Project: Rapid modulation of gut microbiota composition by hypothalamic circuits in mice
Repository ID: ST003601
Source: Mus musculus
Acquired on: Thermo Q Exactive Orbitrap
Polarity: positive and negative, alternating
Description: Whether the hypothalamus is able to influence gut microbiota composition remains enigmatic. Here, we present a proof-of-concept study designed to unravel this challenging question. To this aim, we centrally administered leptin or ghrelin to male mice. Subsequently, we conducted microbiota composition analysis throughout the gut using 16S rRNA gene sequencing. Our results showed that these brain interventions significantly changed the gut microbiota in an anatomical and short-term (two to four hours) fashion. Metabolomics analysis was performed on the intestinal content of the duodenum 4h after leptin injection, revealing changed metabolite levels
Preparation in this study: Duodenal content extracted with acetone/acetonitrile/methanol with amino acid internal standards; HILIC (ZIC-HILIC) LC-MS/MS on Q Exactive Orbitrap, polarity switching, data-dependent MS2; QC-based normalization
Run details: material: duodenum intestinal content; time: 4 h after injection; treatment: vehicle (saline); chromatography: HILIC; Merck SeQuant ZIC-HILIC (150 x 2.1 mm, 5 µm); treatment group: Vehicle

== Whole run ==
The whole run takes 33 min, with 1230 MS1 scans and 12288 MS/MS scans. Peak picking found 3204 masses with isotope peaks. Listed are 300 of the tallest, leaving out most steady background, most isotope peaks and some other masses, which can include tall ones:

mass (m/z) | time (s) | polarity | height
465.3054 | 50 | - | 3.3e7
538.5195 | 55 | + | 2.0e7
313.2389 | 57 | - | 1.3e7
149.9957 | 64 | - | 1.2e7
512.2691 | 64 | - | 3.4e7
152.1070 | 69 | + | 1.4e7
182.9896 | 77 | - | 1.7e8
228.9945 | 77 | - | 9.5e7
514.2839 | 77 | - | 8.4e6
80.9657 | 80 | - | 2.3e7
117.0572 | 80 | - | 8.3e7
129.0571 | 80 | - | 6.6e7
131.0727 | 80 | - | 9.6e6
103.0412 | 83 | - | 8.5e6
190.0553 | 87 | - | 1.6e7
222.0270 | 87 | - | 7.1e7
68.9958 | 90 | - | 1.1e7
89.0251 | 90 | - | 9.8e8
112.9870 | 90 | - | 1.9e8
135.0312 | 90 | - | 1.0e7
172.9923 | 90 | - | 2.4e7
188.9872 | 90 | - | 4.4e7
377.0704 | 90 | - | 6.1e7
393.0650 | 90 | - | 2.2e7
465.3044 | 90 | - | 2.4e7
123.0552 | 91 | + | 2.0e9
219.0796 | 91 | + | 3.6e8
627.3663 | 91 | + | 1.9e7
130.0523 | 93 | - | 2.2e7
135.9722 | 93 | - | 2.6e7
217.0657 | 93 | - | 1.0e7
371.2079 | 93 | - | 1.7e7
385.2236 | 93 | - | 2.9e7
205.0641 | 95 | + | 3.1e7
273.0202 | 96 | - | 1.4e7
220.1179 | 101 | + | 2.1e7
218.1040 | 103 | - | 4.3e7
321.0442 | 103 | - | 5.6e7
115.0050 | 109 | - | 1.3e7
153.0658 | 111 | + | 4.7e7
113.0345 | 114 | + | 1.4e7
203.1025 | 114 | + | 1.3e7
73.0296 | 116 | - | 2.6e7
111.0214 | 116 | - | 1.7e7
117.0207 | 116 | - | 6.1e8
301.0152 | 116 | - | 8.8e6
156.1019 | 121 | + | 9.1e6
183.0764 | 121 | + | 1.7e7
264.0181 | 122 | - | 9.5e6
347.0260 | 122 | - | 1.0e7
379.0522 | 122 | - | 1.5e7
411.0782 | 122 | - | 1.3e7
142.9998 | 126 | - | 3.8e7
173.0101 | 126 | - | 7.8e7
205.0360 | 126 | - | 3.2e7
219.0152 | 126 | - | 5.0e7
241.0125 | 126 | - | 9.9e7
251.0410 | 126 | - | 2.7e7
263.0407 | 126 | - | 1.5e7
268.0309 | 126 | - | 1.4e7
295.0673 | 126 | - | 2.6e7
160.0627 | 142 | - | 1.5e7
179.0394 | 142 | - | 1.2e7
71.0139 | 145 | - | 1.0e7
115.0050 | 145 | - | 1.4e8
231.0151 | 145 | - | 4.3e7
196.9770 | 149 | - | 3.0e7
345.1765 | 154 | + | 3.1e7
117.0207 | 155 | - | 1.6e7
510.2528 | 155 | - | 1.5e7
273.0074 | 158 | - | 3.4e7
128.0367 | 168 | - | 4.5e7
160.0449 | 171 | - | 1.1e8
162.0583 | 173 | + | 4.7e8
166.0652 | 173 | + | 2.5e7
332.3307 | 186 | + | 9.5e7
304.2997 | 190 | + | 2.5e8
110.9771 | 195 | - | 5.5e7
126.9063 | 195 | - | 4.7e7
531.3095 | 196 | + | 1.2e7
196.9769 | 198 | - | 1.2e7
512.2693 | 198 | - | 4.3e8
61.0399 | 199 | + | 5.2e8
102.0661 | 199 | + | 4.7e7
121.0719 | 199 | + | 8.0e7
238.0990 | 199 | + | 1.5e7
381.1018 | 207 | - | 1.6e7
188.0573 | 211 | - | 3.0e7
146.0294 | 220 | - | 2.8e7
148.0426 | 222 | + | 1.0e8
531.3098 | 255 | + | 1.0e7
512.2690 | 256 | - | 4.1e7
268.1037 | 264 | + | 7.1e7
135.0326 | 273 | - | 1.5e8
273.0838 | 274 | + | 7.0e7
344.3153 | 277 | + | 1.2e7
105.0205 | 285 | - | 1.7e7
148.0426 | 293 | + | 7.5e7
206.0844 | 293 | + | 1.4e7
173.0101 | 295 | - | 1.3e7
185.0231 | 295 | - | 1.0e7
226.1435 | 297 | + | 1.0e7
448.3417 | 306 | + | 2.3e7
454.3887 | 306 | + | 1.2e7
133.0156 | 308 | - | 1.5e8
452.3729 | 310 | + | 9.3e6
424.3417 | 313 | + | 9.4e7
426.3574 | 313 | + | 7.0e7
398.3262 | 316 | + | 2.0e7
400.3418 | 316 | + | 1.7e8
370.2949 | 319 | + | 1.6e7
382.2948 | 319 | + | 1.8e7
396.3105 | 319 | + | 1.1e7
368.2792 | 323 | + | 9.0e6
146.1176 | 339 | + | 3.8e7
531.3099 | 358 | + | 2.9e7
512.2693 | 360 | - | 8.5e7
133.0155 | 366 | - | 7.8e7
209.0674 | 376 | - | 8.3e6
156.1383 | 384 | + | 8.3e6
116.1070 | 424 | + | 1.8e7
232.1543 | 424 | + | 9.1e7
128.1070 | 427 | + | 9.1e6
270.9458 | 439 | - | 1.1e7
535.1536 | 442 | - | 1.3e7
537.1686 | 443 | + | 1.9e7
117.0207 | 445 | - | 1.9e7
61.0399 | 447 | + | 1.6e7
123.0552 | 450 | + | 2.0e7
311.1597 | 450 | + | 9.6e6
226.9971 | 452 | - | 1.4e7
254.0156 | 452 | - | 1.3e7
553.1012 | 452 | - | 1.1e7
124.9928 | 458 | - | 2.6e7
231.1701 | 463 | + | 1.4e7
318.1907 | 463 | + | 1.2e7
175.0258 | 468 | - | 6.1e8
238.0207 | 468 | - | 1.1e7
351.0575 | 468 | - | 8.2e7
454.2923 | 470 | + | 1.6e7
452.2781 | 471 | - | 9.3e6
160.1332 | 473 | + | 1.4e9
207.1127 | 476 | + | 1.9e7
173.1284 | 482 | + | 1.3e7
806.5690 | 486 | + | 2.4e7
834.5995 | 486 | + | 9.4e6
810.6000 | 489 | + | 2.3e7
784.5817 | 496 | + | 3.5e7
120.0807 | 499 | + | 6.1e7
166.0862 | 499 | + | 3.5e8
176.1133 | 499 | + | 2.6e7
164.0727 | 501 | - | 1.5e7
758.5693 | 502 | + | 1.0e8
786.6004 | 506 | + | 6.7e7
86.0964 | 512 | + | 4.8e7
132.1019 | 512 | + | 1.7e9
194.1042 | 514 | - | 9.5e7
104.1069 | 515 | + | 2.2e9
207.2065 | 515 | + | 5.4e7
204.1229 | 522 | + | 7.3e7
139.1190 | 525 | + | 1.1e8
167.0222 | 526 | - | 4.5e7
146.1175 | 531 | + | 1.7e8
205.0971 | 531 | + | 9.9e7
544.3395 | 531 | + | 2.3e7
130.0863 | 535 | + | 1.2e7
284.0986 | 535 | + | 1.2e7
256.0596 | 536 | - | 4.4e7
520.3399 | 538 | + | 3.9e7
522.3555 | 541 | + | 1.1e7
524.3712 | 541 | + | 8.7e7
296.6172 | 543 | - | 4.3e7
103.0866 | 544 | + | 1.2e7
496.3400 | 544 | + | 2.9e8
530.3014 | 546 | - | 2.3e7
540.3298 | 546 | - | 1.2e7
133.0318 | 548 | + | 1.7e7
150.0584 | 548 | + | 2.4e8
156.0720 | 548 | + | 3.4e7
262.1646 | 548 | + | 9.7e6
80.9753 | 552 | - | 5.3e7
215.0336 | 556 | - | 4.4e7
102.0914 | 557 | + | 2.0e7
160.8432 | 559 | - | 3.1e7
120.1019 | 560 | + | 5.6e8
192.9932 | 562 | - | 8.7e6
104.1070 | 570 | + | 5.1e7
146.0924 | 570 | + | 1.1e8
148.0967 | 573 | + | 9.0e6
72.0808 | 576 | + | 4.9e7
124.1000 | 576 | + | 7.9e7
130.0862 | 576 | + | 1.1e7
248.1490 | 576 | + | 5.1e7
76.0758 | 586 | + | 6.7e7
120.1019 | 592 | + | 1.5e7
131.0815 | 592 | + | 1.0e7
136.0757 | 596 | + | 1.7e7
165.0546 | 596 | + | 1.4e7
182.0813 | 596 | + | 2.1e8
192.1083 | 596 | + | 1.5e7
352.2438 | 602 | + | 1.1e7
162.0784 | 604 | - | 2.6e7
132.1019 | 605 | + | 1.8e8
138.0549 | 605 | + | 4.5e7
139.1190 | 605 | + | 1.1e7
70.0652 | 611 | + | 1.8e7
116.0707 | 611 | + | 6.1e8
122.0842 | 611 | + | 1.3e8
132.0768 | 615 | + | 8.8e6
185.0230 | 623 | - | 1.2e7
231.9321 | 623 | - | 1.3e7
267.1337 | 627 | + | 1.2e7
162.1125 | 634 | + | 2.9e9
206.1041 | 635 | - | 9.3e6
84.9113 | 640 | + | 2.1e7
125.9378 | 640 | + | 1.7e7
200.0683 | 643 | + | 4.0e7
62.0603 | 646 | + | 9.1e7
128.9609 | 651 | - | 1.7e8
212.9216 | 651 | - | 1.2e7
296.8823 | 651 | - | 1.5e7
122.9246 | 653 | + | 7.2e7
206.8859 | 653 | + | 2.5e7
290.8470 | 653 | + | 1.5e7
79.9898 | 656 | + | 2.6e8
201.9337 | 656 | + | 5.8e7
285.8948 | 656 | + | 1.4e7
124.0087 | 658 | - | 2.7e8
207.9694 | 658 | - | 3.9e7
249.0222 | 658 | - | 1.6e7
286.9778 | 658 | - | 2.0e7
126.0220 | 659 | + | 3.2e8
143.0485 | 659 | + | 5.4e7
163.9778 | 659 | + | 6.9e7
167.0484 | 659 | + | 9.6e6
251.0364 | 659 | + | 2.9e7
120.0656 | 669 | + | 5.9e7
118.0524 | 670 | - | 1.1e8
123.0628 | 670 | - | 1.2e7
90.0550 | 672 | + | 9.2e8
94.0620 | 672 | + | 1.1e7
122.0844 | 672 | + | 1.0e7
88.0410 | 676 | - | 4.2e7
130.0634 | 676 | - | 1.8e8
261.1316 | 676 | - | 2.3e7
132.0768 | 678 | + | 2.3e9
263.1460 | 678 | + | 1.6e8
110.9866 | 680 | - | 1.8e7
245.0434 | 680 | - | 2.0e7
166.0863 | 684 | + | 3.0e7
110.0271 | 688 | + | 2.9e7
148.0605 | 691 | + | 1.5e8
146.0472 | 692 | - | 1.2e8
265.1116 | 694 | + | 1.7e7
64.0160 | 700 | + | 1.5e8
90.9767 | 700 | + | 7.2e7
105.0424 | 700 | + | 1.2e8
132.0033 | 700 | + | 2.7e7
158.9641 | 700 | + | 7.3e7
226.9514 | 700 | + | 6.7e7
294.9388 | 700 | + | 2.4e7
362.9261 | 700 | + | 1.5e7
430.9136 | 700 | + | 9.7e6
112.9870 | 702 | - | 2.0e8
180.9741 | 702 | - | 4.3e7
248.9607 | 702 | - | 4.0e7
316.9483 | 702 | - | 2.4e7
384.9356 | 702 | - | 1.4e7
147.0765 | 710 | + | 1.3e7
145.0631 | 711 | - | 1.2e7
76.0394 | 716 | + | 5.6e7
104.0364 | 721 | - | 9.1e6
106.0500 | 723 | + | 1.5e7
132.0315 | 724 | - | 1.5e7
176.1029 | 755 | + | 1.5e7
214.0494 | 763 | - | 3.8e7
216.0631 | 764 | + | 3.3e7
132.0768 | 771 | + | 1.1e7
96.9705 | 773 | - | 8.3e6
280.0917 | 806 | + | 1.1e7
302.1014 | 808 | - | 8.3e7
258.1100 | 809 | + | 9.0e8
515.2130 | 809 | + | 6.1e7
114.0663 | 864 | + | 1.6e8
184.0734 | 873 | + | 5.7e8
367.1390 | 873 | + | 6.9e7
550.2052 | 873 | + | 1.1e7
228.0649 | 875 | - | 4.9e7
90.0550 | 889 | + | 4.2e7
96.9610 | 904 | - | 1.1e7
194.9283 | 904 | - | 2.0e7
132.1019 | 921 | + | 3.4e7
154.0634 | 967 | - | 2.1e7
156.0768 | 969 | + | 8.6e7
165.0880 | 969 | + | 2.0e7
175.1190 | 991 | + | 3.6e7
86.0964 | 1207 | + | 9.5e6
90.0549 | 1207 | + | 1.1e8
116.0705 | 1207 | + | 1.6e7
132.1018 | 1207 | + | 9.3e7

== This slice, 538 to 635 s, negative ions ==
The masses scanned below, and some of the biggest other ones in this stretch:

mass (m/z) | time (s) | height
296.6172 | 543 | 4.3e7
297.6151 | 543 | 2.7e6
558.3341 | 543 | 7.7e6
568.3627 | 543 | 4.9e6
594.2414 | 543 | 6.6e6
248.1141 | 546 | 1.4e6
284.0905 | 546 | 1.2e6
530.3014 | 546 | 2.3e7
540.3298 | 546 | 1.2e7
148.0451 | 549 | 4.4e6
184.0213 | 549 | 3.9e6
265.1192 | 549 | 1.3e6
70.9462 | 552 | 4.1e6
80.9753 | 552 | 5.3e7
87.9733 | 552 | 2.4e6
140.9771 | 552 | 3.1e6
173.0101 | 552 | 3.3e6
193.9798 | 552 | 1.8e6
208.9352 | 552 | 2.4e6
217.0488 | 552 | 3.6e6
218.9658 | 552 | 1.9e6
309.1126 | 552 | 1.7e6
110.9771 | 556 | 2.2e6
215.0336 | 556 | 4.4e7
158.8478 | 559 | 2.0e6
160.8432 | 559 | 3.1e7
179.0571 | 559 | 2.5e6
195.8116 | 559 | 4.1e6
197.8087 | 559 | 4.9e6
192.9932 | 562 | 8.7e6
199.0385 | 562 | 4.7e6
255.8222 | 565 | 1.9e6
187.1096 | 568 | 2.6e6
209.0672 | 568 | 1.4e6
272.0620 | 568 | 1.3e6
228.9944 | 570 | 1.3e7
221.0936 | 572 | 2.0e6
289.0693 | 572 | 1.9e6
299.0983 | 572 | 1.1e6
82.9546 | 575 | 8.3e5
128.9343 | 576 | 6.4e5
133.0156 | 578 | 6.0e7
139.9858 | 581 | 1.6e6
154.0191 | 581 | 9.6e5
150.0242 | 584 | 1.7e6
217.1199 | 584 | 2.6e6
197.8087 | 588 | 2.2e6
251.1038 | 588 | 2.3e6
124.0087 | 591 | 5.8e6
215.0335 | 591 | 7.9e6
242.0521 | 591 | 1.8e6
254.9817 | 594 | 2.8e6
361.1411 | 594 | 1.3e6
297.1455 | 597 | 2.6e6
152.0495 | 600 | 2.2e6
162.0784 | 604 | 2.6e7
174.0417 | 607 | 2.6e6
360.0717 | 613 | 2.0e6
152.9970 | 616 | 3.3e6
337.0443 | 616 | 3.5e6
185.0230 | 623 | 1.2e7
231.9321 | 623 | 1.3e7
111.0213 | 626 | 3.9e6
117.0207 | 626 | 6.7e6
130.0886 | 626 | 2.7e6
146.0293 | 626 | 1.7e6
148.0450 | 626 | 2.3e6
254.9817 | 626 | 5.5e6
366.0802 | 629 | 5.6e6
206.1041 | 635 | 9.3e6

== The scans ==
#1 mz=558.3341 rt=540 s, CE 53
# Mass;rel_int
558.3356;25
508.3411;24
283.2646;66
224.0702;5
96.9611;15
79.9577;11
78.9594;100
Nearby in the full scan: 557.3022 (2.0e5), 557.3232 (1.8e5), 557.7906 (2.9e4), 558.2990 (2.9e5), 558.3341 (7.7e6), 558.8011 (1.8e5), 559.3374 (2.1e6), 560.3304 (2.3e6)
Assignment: A weak lead: LPC 18:0, C26H54NO7P, [M+Cl]-. (p = 0.60).
Fragment ions: 283.2646 C18H35O2- | 558.3356 C26H54ClNO7P- precursor

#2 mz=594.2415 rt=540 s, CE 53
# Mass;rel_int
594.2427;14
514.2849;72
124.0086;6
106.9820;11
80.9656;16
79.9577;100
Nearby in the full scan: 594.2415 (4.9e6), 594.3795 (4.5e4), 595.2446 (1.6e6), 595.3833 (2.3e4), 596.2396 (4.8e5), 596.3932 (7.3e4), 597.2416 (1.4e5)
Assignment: C26H44NO10S2-; most likely C26H45NO10S2 as [M-H]-. No structure assigned. (p = 0.86).
Fragment ions: 80.9656 HO3S- | 514.2849 C26H44NO7S- | 594.2427 C26H44NO10S2- precursor
Candidates for C26H45NO10S2 [M-H]-, with the chance of each: CC(CCC(=O)NCCS(=O)(=O)O)C1CCC2C3C(OS(=O)(=O)O)CC4CC(O)CCC4(C)C3CC(O)C12C (0.13) | CC(CCC(=O)NCCS(=O)(=O)O)C1CCC2C3C(OS(=O)(=O)O)C(O)C4CC(O)CCC4(C)C3CCC12C (0.11) | 3-Sulfocholyltaurine, CC(CCC(=O)NCCS(=O)(=O)O)C1CCC2C3C(O)CC4CC(OS(=O)(=O)O)CCC4(C)C3CC(O)C12C (0.10) | not listed (0.66)

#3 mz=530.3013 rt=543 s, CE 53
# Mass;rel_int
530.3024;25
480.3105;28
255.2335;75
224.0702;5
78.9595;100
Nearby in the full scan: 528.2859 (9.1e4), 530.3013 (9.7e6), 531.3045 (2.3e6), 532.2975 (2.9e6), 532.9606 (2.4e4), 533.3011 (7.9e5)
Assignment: Probably LPC 16:0, C24H50NO7P, as [M+Cl]-. (p = 0.81).
Fragment ions: 255.2335 C16H31O2- | 530.3024 C24H50ClNO7P- precursor

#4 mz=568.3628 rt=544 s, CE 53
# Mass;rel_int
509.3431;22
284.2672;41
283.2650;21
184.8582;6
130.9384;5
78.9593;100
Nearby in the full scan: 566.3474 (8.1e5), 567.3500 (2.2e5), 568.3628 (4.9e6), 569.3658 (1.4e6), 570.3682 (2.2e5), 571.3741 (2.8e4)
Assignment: Elutes with scan 1, and together they fit one molecule, C26H54NO7P, as [M+Cl]- there and [M+HCOO]- here. [M+HCOO]- of LPC 18:0, C26H54NO7P. (p = 0.90).
Fragment ions: 78.9593 O3P- | 283.2650 C18H35O2-

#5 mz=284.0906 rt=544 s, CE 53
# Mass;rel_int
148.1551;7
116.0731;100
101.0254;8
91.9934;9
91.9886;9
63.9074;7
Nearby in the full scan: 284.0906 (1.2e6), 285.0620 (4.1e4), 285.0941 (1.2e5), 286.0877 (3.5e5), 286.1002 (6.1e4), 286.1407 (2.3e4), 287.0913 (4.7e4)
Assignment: Best ion formula, uncertain: C10H19ClNO6-. This ion alone may not settle the call.

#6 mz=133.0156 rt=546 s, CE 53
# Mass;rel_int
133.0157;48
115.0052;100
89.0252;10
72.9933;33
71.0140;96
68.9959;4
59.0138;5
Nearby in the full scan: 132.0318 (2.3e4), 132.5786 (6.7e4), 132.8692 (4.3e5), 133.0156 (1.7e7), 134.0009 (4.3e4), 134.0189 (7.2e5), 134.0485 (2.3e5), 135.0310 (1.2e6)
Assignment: Losses from the precursor: H2O to 115.0052. By mass alone: 72.9933 C2HO3-, 71.0140 C3H3O2-.

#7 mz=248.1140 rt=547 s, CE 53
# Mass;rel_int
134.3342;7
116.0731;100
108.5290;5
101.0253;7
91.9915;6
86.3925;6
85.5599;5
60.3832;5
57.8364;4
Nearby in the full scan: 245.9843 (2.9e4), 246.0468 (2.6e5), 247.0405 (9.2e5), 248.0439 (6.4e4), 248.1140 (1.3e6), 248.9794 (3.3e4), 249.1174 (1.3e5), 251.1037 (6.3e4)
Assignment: C10H18NO6-; most likely C10H19NO6 as [M-H]-. No structure assigned.

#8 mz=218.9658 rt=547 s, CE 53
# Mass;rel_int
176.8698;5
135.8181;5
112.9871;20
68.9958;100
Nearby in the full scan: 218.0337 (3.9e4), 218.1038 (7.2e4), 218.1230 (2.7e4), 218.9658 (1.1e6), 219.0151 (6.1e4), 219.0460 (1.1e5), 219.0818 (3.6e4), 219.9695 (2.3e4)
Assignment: [M+Cl]- of C3H2F6O2, probably 1,1,1,3,3,3-hexafluoropropane-2,2-diol, OC(O)(C(F)(F)F)C(F)(F)F. This scan alone may not settle the call. (p = 0.75).
Fragment ions: 68.9958 CF3-
Candidates for C3H2F6O2 [M+Cl]-, with the chance of each: 1,1,1,3,3,3-hexafluoropropane-2,2-diol, OC(O)(C(F)(F)F)C(F)(F)F (0.75) | not listed (0.25)

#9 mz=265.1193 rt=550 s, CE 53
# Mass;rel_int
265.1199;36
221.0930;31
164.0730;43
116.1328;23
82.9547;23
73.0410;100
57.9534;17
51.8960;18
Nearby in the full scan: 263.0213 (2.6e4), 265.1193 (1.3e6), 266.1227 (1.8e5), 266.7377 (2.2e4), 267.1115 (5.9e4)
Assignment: [M-H]- of C13H18N2O4; probably H-Thr-Phe-OH, CC(O)C(N)C(=O)NC(Cc1ccccc1)C(=O)O or a near isomer. (p = 0.89). Class: Carboxylic acids and derivatives.
Fragment ions: 73.0410 C2H5N2O- | 221.0930 C11H13N2O3- | 265.1199 C13H17N2O4- precursor

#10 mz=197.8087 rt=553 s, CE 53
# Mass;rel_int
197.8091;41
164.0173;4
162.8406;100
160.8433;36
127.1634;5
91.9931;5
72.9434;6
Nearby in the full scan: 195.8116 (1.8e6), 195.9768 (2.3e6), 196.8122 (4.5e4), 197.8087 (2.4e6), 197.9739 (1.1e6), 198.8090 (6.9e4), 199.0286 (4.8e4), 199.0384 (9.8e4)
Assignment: Likely inorganic or metal-containing ion. (p = 0.80)

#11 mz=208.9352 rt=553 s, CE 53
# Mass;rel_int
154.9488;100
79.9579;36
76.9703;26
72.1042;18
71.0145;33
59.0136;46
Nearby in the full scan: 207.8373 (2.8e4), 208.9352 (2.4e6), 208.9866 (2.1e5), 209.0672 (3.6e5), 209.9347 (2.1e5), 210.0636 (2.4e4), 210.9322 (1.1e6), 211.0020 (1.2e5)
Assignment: Likely inorganic or metal-containing ion. This scan alone may not settle the call. (p = 0.78)

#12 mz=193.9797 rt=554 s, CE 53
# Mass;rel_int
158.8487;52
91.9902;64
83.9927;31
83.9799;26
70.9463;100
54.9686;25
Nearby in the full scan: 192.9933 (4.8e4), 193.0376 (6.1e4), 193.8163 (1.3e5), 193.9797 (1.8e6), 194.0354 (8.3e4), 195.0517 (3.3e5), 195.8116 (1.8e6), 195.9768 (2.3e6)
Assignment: Likely inorganic or metal-containing ion. This scan alone may not settle the call. (p = 0.78)

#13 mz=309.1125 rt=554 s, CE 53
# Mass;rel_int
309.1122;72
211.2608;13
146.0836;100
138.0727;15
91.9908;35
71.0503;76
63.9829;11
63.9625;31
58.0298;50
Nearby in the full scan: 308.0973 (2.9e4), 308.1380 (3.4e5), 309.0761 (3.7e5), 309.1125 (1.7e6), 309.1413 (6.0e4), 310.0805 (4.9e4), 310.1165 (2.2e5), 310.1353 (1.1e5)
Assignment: By mass alone: 71.0503 C4H7O-, 58.0298 C2H4NO-.

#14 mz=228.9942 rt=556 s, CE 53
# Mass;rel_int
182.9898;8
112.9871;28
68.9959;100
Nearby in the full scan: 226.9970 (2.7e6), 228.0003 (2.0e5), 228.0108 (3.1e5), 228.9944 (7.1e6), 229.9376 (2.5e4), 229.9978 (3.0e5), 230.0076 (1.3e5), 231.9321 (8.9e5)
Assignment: Best ion formula, uncertain: C4H3F6O4-. (p = 0.84).
Fragment ions: 68.9959 CF3- | 182.9898 C3HF6O2-

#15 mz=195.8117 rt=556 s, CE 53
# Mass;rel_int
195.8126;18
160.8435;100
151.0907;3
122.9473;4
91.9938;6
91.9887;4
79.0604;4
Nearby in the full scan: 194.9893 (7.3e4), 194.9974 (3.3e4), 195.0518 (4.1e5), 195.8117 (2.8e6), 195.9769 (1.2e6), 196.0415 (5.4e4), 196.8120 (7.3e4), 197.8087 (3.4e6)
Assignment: Likely inorganic or metal-containing ion. This scan alone may not settle the call. (p = 0.59)

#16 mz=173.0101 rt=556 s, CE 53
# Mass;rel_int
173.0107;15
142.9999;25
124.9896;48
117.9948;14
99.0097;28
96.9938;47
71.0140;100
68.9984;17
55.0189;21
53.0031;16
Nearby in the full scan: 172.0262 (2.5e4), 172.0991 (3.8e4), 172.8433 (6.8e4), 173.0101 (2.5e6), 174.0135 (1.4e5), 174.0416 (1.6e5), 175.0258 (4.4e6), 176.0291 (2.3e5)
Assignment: Tentatively Dehydroascorbic acid, O=C1OC(C(O)CO)C(=O)C1=O or a related isomer (C6H6O6, [M-H]-). (p = 0.51).
Fragment ions: 53.0031 C3HO- | 55.0189 C3H3O- | 68.9984 C3HO2- | 71.0140 C3H3O2- | 96.9938 C4HO3- | 99.0097 C4H3O3- | 173.0107 C6H5O6- precursor
Candidates for C6H6O6 [M-H]-, with the chance of each: Dehydroascorbic acid, O=C1OC(C(O)CO)C(=O)C1=O (0.16) | not listed (0.84)

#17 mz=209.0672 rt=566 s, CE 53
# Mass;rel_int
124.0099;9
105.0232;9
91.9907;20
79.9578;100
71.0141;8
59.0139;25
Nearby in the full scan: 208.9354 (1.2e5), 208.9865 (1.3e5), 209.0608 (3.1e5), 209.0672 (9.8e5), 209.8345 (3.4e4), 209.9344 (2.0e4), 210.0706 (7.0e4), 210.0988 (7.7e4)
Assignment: Best ion formula, uncertain: C7H13O7-. This scan alone may not settle the call. Much of the strong signal is not assigned to this ion.

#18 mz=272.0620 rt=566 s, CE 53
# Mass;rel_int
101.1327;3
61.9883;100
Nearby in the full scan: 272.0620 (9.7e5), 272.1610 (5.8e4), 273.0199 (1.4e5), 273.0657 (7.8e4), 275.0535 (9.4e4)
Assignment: Tentative formulas, best first: C7H14NO10- 0.83.

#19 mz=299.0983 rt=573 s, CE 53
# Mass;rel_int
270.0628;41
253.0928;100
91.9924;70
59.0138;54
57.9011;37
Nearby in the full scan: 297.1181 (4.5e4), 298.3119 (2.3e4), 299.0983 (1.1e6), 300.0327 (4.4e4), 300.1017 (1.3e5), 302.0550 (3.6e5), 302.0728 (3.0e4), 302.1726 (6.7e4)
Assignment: Ion formula C10H19O10-; adduct and structure open. (p = 0.92).
Fragment ions: 59.0138 C2H3O2- | 253.0928 C9H17O8-

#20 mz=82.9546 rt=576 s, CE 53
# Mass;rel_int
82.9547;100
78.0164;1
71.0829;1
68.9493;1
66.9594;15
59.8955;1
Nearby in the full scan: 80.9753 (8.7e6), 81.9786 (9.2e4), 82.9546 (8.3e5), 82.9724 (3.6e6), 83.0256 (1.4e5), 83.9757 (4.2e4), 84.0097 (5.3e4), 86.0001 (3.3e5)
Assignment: Likely inorganic or metal-containing ion. (p = 0.65) The spectrum may be mixed.

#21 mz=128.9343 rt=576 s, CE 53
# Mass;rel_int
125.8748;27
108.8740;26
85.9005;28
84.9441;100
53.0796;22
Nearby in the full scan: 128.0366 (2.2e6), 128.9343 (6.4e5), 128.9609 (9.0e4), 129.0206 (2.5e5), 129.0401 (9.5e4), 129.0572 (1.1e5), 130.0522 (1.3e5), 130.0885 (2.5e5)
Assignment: Likely inorganic or metal-containing ion. (p = 0.65)

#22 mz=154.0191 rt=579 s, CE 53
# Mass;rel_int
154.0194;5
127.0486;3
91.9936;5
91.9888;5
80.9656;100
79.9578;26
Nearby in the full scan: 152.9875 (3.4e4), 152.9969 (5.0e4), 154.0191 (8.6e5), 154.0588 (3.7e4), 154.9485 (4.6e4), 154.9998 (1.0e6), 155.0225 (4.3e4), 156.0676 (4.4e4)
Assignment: Best ion formula, uncertain: C3H8NO4S-. (p = 0.51).
Fragment ions: 80.9656 HO3S- | 154.0194 C3H8NO4S- precursor

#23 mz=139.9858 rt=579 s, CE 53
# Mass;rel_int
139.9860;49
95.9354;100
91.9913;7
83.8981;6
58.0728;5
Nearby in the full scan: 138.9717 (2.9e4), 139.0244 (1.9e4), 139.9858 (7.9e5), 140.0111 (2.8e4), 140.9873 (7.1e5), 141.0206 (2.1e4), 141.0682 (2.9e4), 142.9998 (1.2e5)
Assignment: Likely inorganic or metal-containing ion. (p = 0.65)

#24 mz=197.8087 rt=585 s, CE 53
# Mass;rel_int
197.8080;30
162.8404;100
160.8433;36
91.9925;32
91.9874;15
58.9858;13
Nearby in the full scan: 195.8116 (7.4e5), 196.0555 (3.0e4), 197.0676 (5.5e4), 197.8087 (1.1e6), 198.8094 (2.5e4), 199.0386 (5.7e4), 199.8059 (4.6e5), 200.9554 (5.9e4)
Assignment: Likely inorganic or metal-containing ion. (p = 0.65)

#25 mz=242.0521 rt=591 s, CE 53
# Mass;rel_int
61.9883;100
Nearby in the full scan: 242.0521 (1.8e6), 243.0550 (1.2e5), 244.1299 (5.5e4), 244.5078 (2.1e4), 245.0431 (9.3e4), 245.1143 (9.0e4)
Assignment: Losses from the precursor: C6H12O6 to 61.9883. Tentative formulas, best first: C6H12NO9- 0.48.

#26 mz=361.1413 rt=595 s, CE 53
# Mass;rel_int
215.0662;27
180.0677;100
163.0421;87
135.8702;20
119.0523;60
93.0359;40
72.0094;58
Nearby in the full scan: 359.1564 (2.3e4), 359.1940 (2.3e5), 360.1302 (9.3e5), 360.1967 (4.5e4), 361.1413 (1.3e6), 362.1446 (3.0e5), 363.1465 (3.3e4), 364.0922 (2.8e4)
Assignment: Ion formula C18H21N2O6-; adduct and structure open. (p = 0.92).
Fragment ions: 72.0094 C2H2NO2- | 180.0677 C9H10NO3-

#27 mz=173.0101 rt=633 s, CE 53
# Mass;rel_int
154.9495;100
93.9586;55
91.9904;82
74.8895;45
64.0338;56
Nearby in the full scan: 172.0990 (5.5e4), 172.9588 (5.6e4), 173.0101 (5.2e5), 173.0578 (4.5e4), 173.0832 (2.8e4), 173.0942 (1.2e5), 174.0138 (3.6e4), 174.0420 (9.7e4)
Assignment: Likely inorganic or metal-containing ion. This scan alone may not settle the call. (p = 0.78)

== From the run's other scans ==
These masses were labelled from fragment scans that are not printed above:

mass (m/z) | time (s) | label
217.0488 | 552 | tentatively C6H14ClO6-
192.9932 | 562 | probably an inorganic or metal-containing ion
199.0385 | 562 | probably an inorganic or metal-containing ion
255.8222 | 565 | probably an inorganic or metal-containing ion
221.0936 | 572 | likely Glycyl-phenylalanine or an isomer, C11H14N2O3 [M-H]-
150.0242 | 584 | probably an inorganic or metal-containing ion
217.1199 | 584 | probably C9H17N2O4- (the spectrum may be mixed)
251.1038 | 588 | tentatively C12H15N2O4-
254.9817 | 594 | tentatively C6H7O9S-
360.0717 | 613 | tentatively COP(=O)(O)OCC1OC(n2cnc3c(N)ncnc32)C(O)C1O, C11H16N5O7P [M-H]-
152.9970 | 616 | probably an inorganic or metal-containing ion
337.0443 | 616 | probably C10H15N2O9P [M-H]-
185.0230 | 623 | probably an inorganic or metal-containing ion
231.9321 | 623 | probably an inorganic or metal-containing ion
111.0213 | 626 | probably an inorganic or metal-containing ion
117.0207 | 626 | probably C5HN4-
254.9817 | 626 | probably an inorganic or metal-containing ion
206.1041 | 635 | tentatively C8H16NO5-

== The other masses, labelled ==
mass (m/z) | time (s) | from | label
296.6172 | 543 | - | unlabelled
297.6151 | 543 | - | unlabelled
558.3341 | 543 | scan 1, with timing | probably [M+Cl]- of the molecule that gives 568.3627 (LPC 18:0)
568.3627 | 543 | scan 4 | LPC 18:0, C26H54NO7P [M+HCOO]-
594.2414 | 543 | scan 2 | probably C26H45NO10S2 [M-H]-
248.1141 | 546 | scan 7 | probably C10H19NO6 [M-H]-
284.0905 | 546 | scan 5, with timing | probably [M+Cl]- of the molecule that gives 248.1141 (C10H19NO6)
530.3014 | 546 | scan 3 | likely LPC 16:0, C24H50NO7P [M+Cl]-
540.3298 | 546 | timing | probably [M+HCOO]- of the molecule that gives 530.3014 (likely LPC 16:0)
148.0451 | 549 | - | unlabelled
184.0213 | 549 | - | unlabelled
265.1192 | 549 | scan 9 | likely H-Thr-Phe-OH or an isomer, C13H18N2O4 [M-H]-
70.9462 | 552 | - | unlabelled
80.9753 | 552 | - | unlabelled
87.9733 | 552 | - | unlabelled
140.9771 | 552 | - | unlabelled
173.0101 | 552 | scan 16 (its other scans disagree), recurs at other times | tentatively Dehydroascorbic acid or an isomer, C6H6O6 [M-H]- (perhaps background, or a peak's tail)
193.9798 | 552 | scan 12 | probably an inorganic or metal-containing ion
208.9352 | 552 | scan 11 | probably an inorganic or metal-containing ion
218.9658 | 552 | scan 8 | likely 1,1,1,3,3,3-hexafluoropropane-2,2-diol, C3H2F6O2 [M+Cl]-, usually a lab contaminant
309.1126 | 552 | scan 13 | unlabelled
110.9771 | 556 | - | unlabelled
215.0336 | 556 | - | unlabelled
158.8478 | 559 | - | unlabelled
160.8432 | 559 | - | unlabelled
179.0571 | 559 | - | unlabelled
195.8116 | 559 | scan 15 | probably an inorganic or metal-containing ion
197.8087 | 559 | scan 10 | probably an inorganic or metal-containing ion
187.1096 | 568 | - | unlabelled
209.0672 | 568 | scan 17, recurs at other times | tentatively C7H13O7- (the spectrum may be mixed) (perhaps background, or a peak's tail)
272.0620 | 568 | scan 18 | unlabelled
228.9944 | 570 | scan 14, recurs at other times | tentatively C4H3F6O4- (perhaps background, or a peak's tail)
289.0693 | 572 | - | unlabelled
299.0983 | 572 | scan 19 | C10H19O10-
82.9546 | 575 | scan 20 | probably an inorganic or metal-containing ion
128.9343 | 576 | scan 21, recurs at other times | probably an inorganic or metal-containing ion (perhaps background, or a peak's tail)
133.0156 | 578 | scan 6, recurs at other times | unlabelled (perhaps background, or a peak's tail)
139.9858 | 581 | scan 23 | probably an inorganic or metal-containing ion
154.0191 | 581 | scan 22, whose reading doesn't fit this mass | unlabelled
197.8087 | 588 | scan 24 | probably an inorganic or metal-containing ion
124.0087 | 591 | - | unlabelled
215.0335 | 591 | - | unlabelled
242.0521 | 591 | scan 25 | unlabelled
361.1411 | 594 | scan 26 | C18H21N2O6-
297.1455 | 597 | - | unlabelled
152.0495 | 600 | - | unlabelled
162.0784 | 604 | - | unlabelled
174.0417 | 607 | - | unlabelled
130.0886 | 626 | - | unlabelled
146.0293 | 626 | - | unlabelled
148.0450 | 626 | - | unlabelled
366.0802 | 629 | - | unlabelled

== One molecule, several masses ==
- At 543 s, 2 masses probably come from one molecule, LPC 18:0 (C26H54NO7P): 568.3627 [M+HCOO]- and 558.3341 [M+Cl]-.
- At 546 s, 2 masses probably come from one molecule, likely LPC 16:0 (C24H50NO7P): 530.3014 [M+Cl]- and 540.3298 [M+HCOO]-.
- At 546 s, 2 masses probably come from one molecule, C10H19NO6: 248.1141 [M-H]- and 284.0905 [M+Cl]-.